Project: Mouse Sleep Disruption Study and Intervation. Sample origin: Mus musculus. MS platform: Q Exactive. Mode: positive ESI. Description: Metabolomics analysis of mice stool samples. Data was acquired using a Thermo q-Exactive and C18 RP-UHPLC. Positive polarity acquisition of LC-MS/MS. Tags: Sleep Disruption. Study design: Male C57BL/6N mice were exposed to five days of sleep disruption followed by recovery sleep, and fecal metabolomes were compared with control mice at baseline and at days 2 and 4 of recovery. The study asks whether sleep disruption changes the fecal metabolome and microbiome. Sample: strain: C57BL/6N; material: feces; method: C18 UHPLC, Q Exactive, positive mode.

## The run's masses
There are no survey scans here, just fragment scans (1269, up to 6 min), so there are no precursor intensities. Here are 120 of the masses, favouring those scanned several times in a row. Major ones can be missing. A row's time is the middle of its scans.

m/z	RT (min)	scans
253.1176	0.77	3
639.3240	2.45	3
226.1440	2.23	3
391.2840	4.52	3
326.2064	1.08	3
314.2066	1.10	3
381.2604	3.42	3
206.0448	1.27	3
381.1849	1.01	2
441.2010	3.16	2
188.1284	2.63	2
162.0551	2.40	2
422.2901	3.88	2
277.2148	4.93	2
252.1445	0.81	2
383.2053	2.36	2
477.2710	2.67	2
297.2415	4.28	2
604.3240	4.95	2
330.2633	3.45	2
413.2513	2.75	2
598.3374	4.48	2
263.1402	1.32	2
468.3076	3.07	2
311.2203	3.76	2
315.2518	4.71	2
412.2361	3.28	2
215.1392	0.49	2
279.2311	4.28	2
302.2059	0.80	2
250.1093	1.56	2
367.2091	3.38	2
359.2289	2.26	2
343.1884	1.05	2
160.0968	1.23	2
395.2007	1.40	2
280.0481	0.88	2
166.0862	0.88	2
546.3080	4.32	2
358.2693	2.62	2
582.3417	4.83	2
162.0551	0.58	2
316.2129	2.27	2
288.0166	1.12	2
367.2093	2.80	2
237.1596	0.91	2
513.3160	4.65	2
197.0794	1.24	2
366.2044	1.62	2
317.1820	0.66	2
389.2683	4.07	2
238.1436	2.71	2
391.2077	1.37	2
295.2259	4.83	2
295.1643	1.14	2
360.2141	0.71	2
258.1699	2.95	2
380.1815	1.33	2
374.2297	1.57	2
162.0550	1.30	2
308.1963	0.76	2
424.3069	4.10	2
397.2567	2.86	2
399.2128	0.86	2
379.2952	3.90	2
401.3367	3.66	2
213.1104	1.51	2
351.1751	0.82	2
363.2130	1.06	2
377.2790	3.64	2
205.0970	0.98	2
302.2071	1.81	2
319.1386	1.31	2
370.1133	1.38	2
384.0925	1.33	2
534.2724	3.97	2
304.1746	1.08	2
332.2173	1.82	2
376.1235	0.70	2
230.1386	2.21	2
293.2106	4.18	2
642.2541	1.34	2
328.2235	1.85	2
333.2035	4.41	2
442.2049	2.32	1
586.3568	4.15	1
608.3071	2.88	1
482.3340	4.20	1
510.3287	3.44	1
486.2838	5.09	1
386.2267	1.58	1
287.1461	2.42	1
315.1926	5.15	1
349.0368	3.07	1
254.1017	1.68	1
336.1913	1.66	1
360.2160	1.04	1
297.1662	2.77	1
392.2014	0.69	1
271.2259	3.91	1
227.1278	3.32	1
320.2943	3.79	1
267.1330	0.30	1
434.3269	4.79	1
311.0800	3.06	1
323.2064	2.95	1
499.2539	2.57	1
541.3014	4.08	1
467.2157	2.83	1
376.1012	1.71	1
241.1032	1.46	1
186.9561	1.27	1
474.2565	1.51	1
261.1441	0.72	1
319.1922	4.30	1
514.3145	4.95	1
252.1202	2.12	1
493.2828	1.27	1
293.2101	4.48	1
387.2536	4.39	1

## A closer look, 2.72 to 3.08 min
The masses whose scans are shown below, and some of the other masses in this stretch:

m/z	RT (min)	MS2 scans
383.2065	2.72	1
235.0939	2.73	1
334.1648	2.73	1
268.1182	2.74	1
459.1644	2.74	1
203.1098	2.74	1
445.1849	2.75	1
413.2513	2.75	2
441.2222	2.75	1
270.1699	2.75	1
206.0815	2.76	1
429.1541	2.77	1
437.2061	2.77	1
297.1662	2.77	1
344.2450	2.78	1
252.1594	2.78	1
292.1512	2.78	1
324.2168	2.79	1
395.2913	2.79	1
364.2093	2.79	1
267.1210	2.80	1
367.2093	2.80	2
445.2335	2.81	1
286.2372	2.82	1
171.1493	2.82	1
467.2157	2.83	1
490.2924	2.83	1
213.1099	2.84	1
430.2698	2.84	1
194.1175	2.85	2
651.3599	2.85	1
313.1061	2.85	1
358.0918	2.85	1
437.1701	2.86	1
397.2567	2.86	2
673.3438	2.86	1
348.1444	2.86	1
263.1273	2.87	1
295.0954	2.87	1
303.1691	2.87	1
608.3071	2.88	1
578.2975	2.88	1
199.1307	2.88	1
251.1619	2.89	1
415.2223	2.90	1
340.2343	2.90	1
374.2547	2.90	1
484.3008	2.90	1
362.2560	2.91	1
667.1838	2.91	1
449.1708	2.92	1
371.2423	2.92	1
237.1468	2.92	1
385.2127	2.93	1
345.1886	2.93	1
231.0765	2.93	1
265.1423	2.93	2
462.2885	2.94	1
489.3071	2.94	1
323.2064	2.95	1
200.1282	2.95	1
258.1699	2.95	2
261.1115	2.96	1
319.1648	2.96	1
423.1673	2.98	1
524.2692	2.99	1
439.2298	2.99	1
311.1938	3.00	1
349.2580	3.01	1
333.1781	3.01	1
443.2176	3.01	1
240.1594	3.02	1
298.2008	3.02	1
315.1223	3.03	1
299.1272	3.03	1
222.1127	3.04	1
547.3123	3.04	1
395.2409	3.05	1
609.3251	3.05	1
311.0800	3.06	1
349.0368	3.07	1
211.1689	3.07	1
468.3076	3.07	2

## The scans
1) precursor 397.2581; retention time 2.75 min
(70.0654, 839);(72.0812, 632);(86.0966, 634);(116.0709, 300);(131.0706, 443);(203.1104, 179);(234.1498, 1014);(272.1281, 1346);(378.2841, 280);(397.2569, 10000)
By mass alone: 116.0709 C5H10NO2+, 86.0966 C5H12N+, 72.0812 C4H10N+, 70.0654 C4H8N+.

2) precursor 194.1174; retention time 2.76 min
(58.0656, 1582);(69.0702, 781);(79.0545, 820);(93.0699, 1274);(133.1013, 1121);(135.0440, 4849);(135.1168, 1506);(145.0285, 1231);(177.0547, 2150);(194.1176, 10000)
Ion formula probably C11H16NO2+.
Possible structures for C11H16NO2 [M]+ (probability): (4-carboxyphenyl)methyl-trimethylazanium, C[N+](C)(C)Cc1ccc(C(=O)O)cc1, p=0.16; something else, p=0.84
Peak formulas, by exact mass: 58.0656 C3H8N+ (loss of C8H8O2); 69.0702 C5H9+ (loss of C6H7NO2); 79.0545 C6H7+ (loss of C5H9NO2); 93.0699 C7H9+ (loss of C4H7NO2); 133.1013 C10H13+ (loss of CH3NO2); 135.0440 C8H7O2+ (loss of C3H9N); 135.1168 C10H15+ (loss of CHNO2); 194.1176 C11H16NO2+ (precursor)

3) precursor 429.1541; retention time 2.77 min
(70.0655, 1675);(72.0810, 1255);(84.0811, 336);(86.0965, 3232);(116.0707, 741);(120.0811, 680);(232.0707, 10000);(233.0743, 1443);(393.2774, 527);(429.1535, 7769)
By mass alone: 120.0811 C8H10N+, 116.0707 C5H10NO2+, 86.0965 C5H12N+, 72.0810 C4H10N+, 70.0655 C4H8N+.

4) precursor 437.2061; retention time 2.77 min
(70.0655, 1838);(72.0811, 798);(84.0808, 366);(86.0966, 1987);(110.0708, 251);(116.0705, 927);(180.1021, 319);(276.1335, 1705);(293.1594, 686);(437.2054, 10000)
C23H30N2NaO5+; most likely C23H30N2O5 as [M+Na]+. No structure assigned. Another ion of the same compound would help confirm this.
Peak formulas, by exact mass: 70.0655 C4H8N+; 72.0811 C4H10N+; 84.0808 C5H10N+; 86.0966 C5H12N+; 116.0705 C5H10NO2+; 180.1021 C10H14NO2+; 437.2054 C23H30N2NaO5+ (precursor)

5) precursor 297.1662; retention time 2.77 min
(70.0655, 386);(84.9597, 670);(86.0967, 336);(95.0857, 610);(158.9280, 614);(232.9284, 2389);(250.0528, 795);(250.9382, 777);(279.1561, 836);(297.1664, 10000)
Neutral losses: H2O to 279.1561. By mass alone: 95.0857 C7H11+, 86.0967 C5H12N+, 70.0655 C4H8N+.

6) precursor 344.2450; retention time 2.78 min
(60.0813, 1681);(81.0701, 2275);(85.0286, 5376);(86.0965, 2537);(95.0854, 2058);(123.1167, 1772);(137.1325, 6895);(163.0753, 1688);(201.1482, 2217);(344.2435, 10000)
A weak lead: CAR 11:1;O, C18H33NO5, [M+H]+.
Peak formulas, by exact mass: 60.0813 C3H10N+; 81.0701 C6H9+; 85.0286 C4H5O2+; 86.0965 C5H12N+; 95.0854 C7H11+; 123.1167 C9H15+; 137.1325 C10H17+; 163.0753 C10H11O2+; 201.1482 C11H21O3+ (loss of C7H13NO2); 344.2435 C18H34NO5+ (precursor)

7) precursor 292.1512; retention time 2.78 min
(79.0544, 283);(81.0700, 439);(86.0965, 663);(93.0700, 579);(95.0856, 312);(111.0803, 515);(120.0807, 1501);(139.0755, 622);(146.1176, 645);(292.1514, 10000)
By mass alone: 120.0807 C8H10N+, 95.0856 C7H11+, 93.0700 C7H9+, 86.0965 C5H12N+, 81.0700 C6H9+, 79.0544 C6H7+.

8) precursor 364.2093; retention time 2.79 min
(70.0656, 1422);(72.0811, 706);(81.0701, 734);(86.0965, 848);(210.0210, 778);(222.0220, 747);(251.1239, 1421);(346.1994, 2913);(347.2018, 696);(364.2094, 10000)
Ion formula probably C20H30NO5+. This scan alone may not settle the call.
Peak formulas, by exact mass: 70.0656 C4H8N+; 72.0811 C4H10N+; 81.0701 C6H9+; 86.0965 C5H12N+; 346.1994 C20H28NO4+ (loss of H2O); 364.2094 C20H30NO5+ (precursor)

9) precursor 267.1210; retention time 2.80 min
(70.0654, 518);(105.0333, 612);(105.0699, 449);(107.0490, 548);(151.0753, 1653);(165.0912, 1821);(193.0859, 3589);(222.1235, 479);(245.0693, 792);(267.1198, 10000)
By mass alone: 105.0699 C8H9+, 70.0654 C4H8N+.

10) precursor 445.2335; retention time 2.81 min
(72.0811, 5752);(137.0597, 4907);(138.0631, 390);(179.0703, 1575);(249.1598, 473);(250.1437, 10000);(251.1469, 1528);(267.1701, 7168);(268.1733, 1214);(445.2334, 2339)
[M+H]+ of C24H32N2O6; best candidate, uncertain: JBIR-94, COc1cc(CCC(=O)NCCCCNC(=O)CCc2ccc(O)c(OC)c2)ccc1O. Likely class: Phenols.
Possible structures for C24H32N2O6 [M+H]+ (probability): JBIR-94, COc1cc(CCC(=O)NCCCCNC(=O)CCc2ccc(O)c(OC)c2)ccc1O, p=0.70; something else, p=0.30
Peak formulas, by exact mass: 72.0811 C4H10N+; 137.0597 C8H9O2+; 179.0703 C10H11O3+; 249.1598 C14H21N2O2+ (loss of C10H12O4); 250.1437 C14H20NO3+ (loss of C10H13NO3); 267.1701 C14H23N2O3+ (loss of C10H10O3); 445.2334 C24H33N2O6+ (precursor)

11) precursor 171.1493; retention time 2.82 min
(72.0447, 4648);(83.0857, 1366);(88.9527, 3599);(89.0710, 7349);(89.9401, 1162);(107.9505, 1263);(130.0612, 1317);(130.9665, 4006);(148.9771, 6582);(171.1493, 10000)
[M+H]+ of C9H18N2O; best candidate, uncertain: 3-Cyclohexyl-1,1-dimethylurea, CN(C)C(=O)NC1CCCCC1.

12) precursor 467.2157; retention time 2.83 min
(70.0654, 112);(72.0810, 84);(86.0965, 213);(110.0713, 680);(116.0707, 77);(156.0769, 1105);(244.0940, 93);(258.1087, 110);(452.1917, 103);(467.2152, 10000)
Appears at about the same time as scan 10, and together they fit one molecule, C24H32N2O6, as [M+H]+ there and [M+Na]+ here. [M+Na]+ of C24H32N2O6; best candidate, uncertain: JBIR-94, COc1cc(CCC(=O)NCCCCNC(=O)CCc2ccc(O)c(OC)c2)ccc1O. Another ion of the same compound would help confirm this.
Peak formulas, by exact mass: 70.0654 C4H8N+; 72.0810 C4H10N+; 86.0965 C5H12N+; 116.0707 C5H10NO2+; 244.0940 C12H15NNaO3+; 258.1087 C13H17NNaO3+; 467.2152 C24H32N2NaO6+ (precursor)

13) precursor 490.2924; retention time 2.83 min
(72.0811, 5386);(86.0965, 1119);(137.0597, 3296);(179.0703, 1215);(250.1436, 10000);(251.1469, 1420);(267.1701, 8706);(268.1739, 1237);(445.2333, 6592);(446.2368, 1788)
Ion formula probably C26H40N3O6+.
Peak formulas, by exact mass: 72.0811 C4H10N+; 86.0965 C5H12N+; 137.0597 C8H9O2+; 179.0703 C10H11O3+; 250.1436 C14H20NO3+; 267.1701 C14H23N2O3+; 445.2333 C24H33N2O6+ (loss of C2H7N)

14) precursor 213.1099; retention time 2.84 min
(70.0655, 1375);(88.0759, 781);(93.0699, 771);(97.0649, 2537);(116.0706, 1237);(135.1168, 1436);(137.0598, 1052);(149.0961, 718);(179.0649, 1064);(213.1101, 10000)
By mass alone: 88.0759 C4H10NO+, 70.0655 C4H8N+.

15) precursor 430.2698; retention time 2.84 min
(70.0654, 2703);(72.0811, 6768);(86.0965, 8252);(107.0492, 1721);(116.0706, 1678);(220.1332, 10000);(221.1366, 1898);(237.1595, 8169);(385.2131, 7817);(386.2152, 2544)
Tentative formulas, best first: C24H36N3O4+ 0.14. Neutral losses: C2H7N to 385.2131. By mass alone: 116.0706 C5H10NO2+, 86.0965 C5H12N+, 72.0811 C4H10N+, 70.0654 C4H8N+.

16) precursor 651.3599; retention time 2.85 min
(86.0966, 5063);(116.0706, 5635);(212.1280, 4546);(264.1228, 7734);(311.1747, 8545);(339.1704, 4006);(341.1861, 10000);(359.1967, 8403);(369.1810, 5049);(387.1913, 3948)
Ion formula probably C32H51N4O10+.
Peak formulas, by exact mass: 86.0966 C5H12N+; 116.0706 C5H10NO2+; 212.1280 C11H18NO3+; 264.1228 C14H18NO4+; 311.1747 C19H23N2O2+; 339.1704 C20H23N2O3+; 341.1861 C20H25N2O3+; 359.1967 C20H27N2O4+; 369.1810 C21H25N2O4+; 387.1913 C21H27N2O5+

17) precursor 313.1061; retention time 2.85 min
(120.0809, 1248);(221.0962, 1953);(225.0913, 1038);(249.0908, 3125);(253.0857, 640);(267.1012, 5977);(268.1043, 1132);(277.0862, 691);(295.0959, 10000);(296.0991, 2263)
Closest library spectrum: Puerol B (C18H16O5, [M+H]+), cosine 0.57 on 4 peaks; too weak to name it. Neutral losses: H2O to 295.0959, CH2O2 to 267.1012, CH2O2 + H2O to 249.0908. By mass alone: 120.0809 C8H10N+.

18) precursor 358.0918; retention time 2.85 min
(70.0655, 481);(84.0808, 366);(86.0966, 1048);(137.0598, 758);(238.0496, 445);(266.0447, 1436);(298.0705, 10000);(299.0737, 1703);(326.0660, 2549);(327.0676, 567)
Ion formula probably C18H16NO7+.
Peak formulas, by exact mass: 70.0655 C4H8N+; 137.0598 C8H9O2+; 238.0496 C14H8NO3+ (loss of C4H8O4); 266.0447 C15H8NO4+ (loss of C3H8O3); 298.0705 C16H12NO5+ (loss of C2H4O2); 326.0660 C17H12NO6+ (loss of CH4O)

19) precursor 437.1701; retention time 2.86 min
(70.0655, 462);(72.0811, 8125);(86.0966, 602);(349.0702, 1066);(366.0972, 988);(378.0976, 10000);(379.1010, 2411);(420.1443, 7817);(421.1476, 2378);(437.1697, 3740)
Ion formula probably C24H25N2O6+.
Peak formulas, by exact mass: 70.0655 C4H8N+; 72.0811 C4H10N+; 86.0966 C5H12N+; 349.0702 C20H13O6+ (loss of C4H12N2); 366.0972 C20H16NO6+ (loss of C4H9N); 378.0976 C21H16NO6+ (loss of C3H9N); 420.1443 C24H22NO6+ (loss of NH3); 437.1697 C24H25N2O6+ (precursor)

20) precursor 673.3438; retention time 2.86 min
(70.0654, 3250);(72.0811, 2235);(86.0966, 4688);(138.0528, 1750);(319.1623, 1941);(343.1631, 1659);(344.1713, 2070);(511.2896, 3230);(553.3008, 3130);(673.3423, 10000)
Ion formula probably C32H50N4NaO10+.
Peak formulas, by exact mass: 70.0654 C4H8N+; 72.0811 C4H10N+; 86.0966 C5H12N+; 138.0528 C5H9NNaO2+; 673.3423 C32H50N4NaO10+ (precursor)

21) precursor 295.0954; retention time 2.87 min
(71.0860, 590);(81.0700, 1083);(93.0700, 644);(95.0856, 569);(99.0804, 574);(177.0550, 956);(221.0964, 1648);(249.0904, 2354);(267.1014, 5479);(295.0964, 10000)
Tentative formulas, best first: C10H19N2O6S+ 0.22; C13H16ClN4O2+ 0.14. Neutral losses: CO to 267.1014, CH2O2 to 249.0904, C2H2O3 to 221.0964. By mass alone: 95.0856 C7H11+, 93.0700 C7H9+, 81.0700 C6H9+, 71.0860 C5H11+.

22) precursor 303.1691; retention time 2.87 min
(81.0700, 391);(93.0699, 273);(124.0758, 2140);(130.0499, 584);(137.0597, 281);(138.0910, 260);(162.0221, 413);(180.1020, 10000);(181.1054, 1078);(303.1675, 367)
Ion formula probably C17H23N2O3+.
Peak formulas, by exact mass: 124.0758 C7H10NO+ (loss of C10H13NO2); 130.0499 C5H8NO3+ (loss of C12H15N); 180.1020 C10H14NO2+ (loss of C7H9NO); 303.1675 C17H23N2O3+ (precursor)

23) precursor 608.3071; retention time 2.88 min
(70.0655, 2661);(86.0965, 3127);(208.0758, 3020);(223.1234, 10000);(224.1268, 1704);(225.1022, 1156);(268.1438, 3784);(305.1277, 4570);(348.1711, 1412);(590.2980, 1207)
C32H42N5O7+; most likely C32H41N5O7 as [M+H]+. No structure assigned. This scan alone may not settle the call.
Peak formulas, by exact mass: 70.0655 C4H8N+; 86.0965 C5H12N+; 208.0758 C14H10NO+; 223.1234 C15H15N2+; 225.1022 C14H13N2O+; 268.1438 C16H18N3O+; 305.1277 C19H17N2O2+; 348.1711 C21H22N3O2+; 590.2980 C32H40N5O6+ (loss of H2O)

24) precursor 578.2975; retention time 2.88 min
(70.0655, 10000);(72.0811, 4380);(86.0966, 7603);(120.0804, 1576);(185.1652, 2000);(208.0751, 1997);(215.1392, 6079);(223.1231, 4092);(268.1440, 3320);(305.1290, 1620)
By mass alone: 120.0804 C8H10N+, 86.0966 C5H12N+, 72.0811 C4H10N+, 70.0655 C4H8N+.

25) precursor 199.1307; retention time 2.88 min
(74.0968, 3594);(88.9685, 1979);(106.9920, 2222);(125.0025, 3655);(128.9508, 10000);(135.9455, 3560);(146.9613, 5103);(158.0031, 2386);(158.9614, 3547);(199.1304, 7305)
Ion formula probably C9H20NaO3+. Another ion of the same compound would help confirm this. Some main peaks are unassigned, so the spectrum may be mixed.

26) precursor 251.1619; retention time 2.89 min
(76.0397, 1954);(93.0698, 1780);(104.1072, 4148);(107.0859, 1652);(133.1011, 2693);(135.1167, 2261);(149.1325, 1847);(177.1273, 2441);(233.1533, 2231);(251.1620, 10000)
C15H23O3+; most likely C15H22O3 as [M+H]+. No structure assigned. This scan alone may not settle the call.
Peak formulas, by exact mass: 93.0698 C7H9+ (loss of C8H14O3); 107.0859 C8H11+ (loss of C7H12O3); 133.1011 C10H13+ (loss of C5H10O3); 135.1167 C10H15+ (loss of C5H8O3); 149.1325 C11H17+ (loss of C4H6O3); 177.1273 C12H17O+ (loss of C3H6O2); 233.1533 C15H21O2+ (loss of H2O); 251.1620 C15H23O3+ (precursor)

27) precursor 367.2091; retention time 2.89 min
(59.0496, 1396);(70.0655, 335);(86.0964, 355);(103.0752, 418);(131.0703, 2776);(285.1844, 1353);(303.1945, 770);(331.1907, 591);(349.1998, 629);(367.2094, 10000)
Neutral losses: H2O to 349.1998, CH2O2 + H2O to 303.1945. By mass alone: 86.0964 C5H12N+, 70.0655 C4H8N+, 59.0496 C3H7O+.

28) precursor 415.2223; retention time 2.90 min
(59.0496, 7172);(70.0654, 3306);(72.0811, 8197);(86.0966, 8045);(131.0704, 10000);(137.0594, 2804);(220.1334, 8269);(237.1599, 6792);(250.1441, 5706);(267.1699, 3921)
C23H31N2O5+; most likely C23H30N2O5 as [M+H]+. No structure assigned.
Possible structures for C23H30N2O5 [M+H]+ (probability): COc1cc(CCC(=O)NCCCCNC(=O)CCc2ccc(O)cc2)ccc1O (in silico), p=0.14; something else, p=0.86
Peak formulas, by exact mass: 59.0496 C3H7O+; 70.0654 C4H8N+; 72.0811 C4H10N+; 86.0966 C5H12N+; 131.0704 C6H11O3+; 137.0594 C8H9O2+; 220.1334 C13H18NO2+ (loss of C10H13NO3); 237.1599 C13H21N2O2+ (loss of C10H10O3); 250.1441 C14H20NO3+ (loss of C9H11NO2); 267.1699 C14H23N2O3+ (loss of C9H8O2)

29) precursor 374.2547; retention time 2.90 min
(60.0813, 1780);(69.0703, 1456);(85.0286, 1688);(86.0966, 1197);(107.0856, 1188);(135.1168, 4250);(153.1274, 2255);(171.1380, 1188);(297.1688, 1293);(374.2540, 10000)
C19H36NO6+; most likely C19H35NO6 as [M+H]+. No structure assigned.
Peak formulas, by exact mass: 60.0813 C3H10N+; 69.0703 C5H9+; 85.0286 C4H5O2+; 86.0966 C5H12N+; 107.0856 C8H11+; 135.1168 C10H15+; 153.1274 C10H17O+; 171.1380 C10H19O2+; 297.1688 C16H25O5+; 374.2540 C19H36NO6+ (precursor)

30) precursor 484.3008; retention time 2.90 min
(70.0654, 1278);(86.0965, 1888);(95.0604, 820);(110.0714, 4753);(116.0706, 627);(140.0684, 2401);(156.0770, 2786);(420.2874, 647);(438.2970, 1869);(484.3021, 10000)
C24H42N3O7+; most likely C24H41N3O7 as [M+H]+. No structure assigned. Likely class: Carboxylic acids and derivatives. This scan alone may not settle the call.
Peak formulas, by exact mass: 70.0654 C4H8N+; 86.0965 C5H12N+; 95.0604 C5H7N2+; 110.0714 C5H8N3+; 116.0706 C5H10NO2+; 156.0770 C6H10N3O2+; 420.2874 C23H38N3O4+ (loss of CH2O2 + H2O); 438.2970 C23H40N3O5+ (loss of CH2O2); 484.3021 C24H42N3O7+ (precursor)

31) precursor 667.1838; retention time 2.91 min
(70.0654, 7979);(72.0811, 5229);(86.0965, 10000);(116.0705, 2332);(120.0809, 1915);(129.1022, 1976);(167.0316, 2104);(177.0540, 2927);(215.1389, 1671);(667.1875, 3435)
By mass alone: 120.0809 C8H10N+, 116.0705 C5H10NO2+, 86.0965 C5H12N+, 72.0811 C4H10N+, 70.0654 C4H8N+.

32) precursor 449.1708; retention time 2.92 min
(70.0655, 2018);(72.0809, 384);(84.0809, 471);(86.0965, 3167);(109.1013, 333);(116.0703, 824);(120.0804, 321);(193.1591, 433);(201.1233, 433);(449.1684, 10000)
Tentative formulas, best first: C25H25N2O6+ 0.16. By mass alone: 120.0804 C8H10N+, 116.0703 C5H10NO2+, 109.1013 C8H13+, 86.0965 C5H12N+, 84.0809 C5H10N+, 72.0809 C4H10N+, 70.0655 C4H8N+.

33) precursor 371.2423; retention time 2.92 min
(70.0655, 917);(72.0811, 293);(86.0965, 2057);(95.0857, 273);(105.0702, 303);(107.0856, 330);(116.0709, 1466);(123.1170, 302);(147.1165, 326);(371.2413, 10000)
By mass alone: 147.1165 C11H15+, 123.1170 C9H15+, 116.0709 C5H10NO2+, 107.0856 C8H11+, 105.0702 C8H9+, 95.0857 C7H11+, 86.0965 C5H12N+, 72.0811 C4H10N+, 70.0655 C4H8N+.

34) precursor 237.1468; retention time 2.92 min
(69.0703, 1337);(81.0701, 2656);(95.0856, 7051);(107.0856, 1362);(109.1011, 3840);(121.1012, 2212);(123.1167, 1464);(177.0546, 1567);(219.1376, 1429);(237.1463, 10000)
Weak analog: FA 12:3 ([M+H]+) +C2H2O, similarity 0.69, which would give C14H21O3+. Tentative formulas, best first: C14H21O3+ 0.79. Under C14H21O3+: fragments: 219.1376 C14H19O2+, 123.1167 C9H15+, 121.1012 C9H13+, 109.1011 C8H13+, 107.0856 C8H11+, 95.0856 C7H11+, 81.0701 C6H9+, 69.0703 C5H9+.

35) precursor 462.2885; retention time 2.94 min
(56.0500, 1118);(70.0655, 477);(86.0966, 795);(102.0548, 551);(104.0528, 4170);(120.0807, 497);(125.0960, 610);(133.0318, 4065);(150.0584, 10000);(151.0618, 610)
Ion formula probably C23H44NO6S+.
Peak formulas, by exact mass: 56.0500 C3H6N+; 70.0655 C4H8N+; 86.0966 C5H12N+; 102.0548 C4H8NO2+; 104.0528 C4H10NS+; 120.0807 C8H10N+; 125.0960 C8H13O+; 133.0318 C5H9O2S+; 150.0584 C5H12NO2S+

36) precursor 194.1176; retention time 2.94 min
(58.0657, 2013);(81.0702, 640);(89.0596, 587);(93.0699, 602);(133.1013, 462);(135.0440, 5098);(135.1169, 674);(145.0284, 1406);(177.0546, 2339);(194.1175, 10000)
Ion formula probably C11H16NO2+.
Possible structures for C11H16NO2 [M]+ (probability): (4-carboxyphenyl)methyl-trimethylazanium, C[N+](C)(C)Cc1ccc(C(=O)O)cc1, p=0.16; something else, p=0.84
Peak formulas, by exact mass: 58.0657 C3H8N+ (loss of C8H8O2); 81.0702 C6H9+ (loss of C5H7NO2); 93.0699 C7H9+ (loss of C4H7NO2); 133.1013 C10H13+ (loss of CH3NO2); 135.0440 C8H7O2+ (loss of C3H9N); 135.1169 C10H15+ (loss of CHNO2); 194.1175 C11H16NO2+ (precursor)

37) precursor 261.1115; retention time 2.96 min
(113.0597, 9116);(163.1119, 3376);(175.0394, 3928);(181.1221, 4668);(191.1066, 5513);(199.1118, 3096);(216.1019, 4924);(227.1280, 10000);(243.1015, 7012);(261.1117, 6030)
C15H17O4+; most likely C15H16O4 as [M+H]+. No structure assigned.
Peak formulas, by exact mass: 113.0597 C6H9O2+ (loss of C9H8O2); 163.1119 C11H15O+ (loss of C4H2O3); 175.0394 C10H7O3+ (loss of C5H10O); 191.1066 C12H15O2+ (loss of C3H2O2); 199.1118 C14H15O+ (loss of CH2O3); 243.1015 C15H15O3+ (loss of H2O); 261.1117 C15H17O4+ (precursor)

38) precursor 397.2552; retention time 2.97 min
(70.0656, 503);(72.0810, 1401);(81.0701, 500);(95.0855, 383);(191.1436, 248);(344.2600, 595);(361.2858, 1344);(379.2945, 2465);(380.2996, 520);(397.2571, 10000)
By mass alone: 95.0855 C7H11+, 81.0701 C6H9+, 72.0810 C4H10N+, 70.0656 C4H8N+.

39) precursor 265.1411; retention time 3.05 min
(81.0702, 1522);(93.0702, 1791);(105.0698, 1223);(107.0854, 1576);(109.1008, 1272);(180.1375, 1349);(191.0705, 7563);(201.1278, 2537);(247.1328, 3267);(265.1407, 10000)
By mass alone: 109.1008 C8H13+, 107.0854 C8H11+, 93.0702 C7H9+, 81.0702 C6H9+.

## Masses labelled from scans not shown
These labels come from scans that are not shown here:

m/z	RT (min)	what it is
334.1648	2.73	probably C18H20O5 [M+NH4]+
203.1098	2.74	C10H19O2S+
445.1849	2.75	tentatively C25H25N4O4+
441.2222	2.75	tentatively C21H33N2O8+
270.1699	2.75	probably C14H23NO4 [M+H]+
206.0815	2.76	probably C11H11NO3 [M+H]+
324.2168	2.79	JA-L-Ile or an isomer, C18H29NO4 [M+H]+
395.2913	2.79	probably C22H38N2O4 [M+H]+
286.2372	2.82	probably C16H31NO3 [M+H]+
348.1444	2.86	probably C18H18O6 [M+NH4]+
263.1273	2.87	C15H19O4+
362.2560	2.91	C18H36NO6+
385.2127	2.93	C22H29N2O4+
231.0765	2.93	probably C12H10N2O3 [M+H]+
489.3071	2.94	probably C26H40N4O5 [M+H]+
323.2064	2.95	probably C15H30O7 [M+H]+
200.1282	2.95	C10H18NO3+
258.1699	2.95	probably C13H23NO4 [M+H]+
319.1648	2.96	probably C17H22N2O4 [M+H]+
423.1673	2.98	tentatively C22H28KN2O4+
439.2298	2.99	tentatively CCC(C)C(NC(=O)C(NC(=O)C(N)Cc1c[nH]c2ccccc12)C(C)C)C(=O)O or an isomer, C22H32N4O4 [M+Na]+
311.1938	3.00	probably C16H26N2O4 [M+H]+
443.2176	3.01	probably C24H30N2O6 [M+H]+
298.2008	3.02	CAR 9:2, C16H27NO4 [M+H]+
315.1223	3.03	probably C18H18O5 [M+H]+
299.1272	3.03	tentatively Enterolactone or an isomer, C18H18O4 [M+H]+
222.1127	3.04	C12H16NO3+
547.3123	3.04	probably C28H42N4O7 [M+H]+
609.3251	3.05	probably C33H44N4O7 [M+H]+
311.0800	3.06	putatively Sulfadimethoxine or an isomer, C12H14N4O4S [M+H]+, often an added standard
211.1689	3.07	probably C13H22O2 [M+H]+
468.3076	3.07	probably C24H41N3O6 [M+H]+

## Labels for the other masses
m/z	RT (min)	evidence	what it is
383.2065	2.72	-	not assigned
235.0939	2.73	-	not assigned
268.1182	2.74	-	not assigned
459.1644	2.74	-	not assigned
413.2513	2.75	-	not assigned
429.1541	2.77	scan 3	not assigned
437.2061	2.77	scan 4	probably C23H30N2O5 [M+Na]+
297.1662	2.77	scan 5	not assigned
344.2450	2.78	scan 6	tentatively CAR 11:1;O, C18H33NO5 [M+H]+
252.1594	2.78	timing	probably [M+H-H2O]+ of the molecule that gives 270.1699 (C14H23NO4)
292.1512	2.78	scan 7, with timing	probably [M+Na]+ of the molecule that gives 270.1699 (C14H23NO4)
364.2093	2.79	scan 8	tentatively C20H30NO5+
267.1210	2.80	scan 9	not assigned
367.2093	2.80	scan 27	not assigned
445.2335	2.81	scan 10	tentatively JBIR-94, C24H32N2O6 [M+H]+
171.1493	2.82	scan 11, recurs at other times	tentatively 3-Cyclohexyl-1,1-dimethylurea, C9H18N2O [M+H]+ (perhaps background, or a peak's tail)
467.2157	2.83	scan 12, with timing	probably [M+Na]+ of the molecule that gives 445.2335 (tentatively JBIR-94)
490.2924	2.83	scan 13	tentatively C26H40N3O6+
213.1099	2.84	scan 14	not assigned
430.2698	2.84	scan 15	not assigned
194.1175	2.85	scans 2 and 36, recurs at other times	tentatively C11H16NO2+ (perhaps background, or a peak's tail)
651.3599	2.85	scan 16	tentatively C32H51N4O10+
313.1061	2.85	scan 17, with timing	probably [M+H-H2O]+ of the molecule that gives 348.1444 (C18H18O6)
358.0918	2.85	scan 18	tentatively C18H16NO7+
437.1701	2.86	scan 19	tentatively C24H25N2O6+
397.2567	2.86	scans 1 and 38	not assigned
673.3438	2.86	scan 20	tentatively C32H50N4NaO10+
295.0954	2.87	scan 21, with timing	probably [M+H-2H2O]+ of the molecule that gives 348.1444 (C18H18O6)
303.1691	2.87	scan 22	tentatively C17H23N2O3+
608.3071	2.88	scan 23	probably C32H41N5O7 [M+H]+
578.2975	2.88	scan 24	not assigned
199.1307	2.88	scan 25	tentatively C9H20NaO3+ (the spectrum may be mixed)
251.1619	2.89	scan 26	probably C15H22O3 [M+H]+
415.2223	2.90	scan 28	probably C23H30N2O5 [M+H]+
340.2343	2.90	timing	probably [M+NH4]+ of the molecule that gives 323.2064 (C15H30O7)
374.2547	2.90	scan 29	probably C19H35NO6 [M+H]+
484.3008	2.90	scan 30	probably C24H41N3O7 [M+H]+
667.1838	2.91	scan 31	not assigned
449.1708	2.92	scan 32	not assigned
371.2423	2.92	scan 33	not assigned
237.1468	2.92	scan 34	not assigned
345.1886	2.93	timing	probably [M+Na]+ of the molecule that gives 323.2064 (C15H30O7)
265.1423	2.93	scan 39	not assigned
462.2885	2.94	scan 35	tentatively C23H44NO6S+
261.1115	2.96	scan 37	probably C15H16O4 [M+H]+
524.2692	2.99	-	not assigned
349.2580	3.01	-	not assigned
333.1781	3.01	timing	probably [M+Na]+ of the molecule that gives 311.1938 (C16H26N2O4)
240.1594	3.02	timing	probably [M+H-H2O]+ of the molecule that gives 258.1699 (C13H23NO4)
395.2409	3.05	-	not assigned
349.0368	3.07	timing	probably [M+K]+ of the molecule that gives 311.0800 (putatively Sulfadimethoxine or an isomer), often an added standard

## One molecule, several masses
- At 2.75 min, 3 masses probably come from one molecule, C14H23NO4: 270.1699 [M+H]+, 292.1512 [M+Na]+ and 252.1594 [M+H-H2O]+.
- At 2.81 min, 2 masses probably come from one molecule, tentatively JBIR-94 (C24H32N2O6): 445.2335 [M+H]+ and 467.2157 [M+Na]+.
- At 2.86 min, 3 masses probably come from one molecule, C18H18O6: 348.1444 [M+NH4]+, 313.1061 [M+H-H2O]+ and 295.0954 [M+H-2H2O]+.
- At 2.95 min, 3 masses probably come from one molecule, C15H30O7: 323.2064 [M+H]+, 345.1886 [M+Na]+ and 340.2343 [M+NH4]+.
- At 2.95 min, 2 masses probably come from one molecule, C13H23NO4: 258.1699 [M+H]+ and 240.1594 [M+H-H2O]+.
- At 3.00 min, 2 masses probably come from one molecule, C16H26N2O4: 311.1938 [M+H]+ and 333.1781 [M+Na]+.
- At 3.06 min, 2 masses probably come from one molecule, putatively Sulfadimethoxine or an isomer (C12H14N4O4S), often an added standard: 311.0800 [M+H]+ and 349.0368 [M+K]+.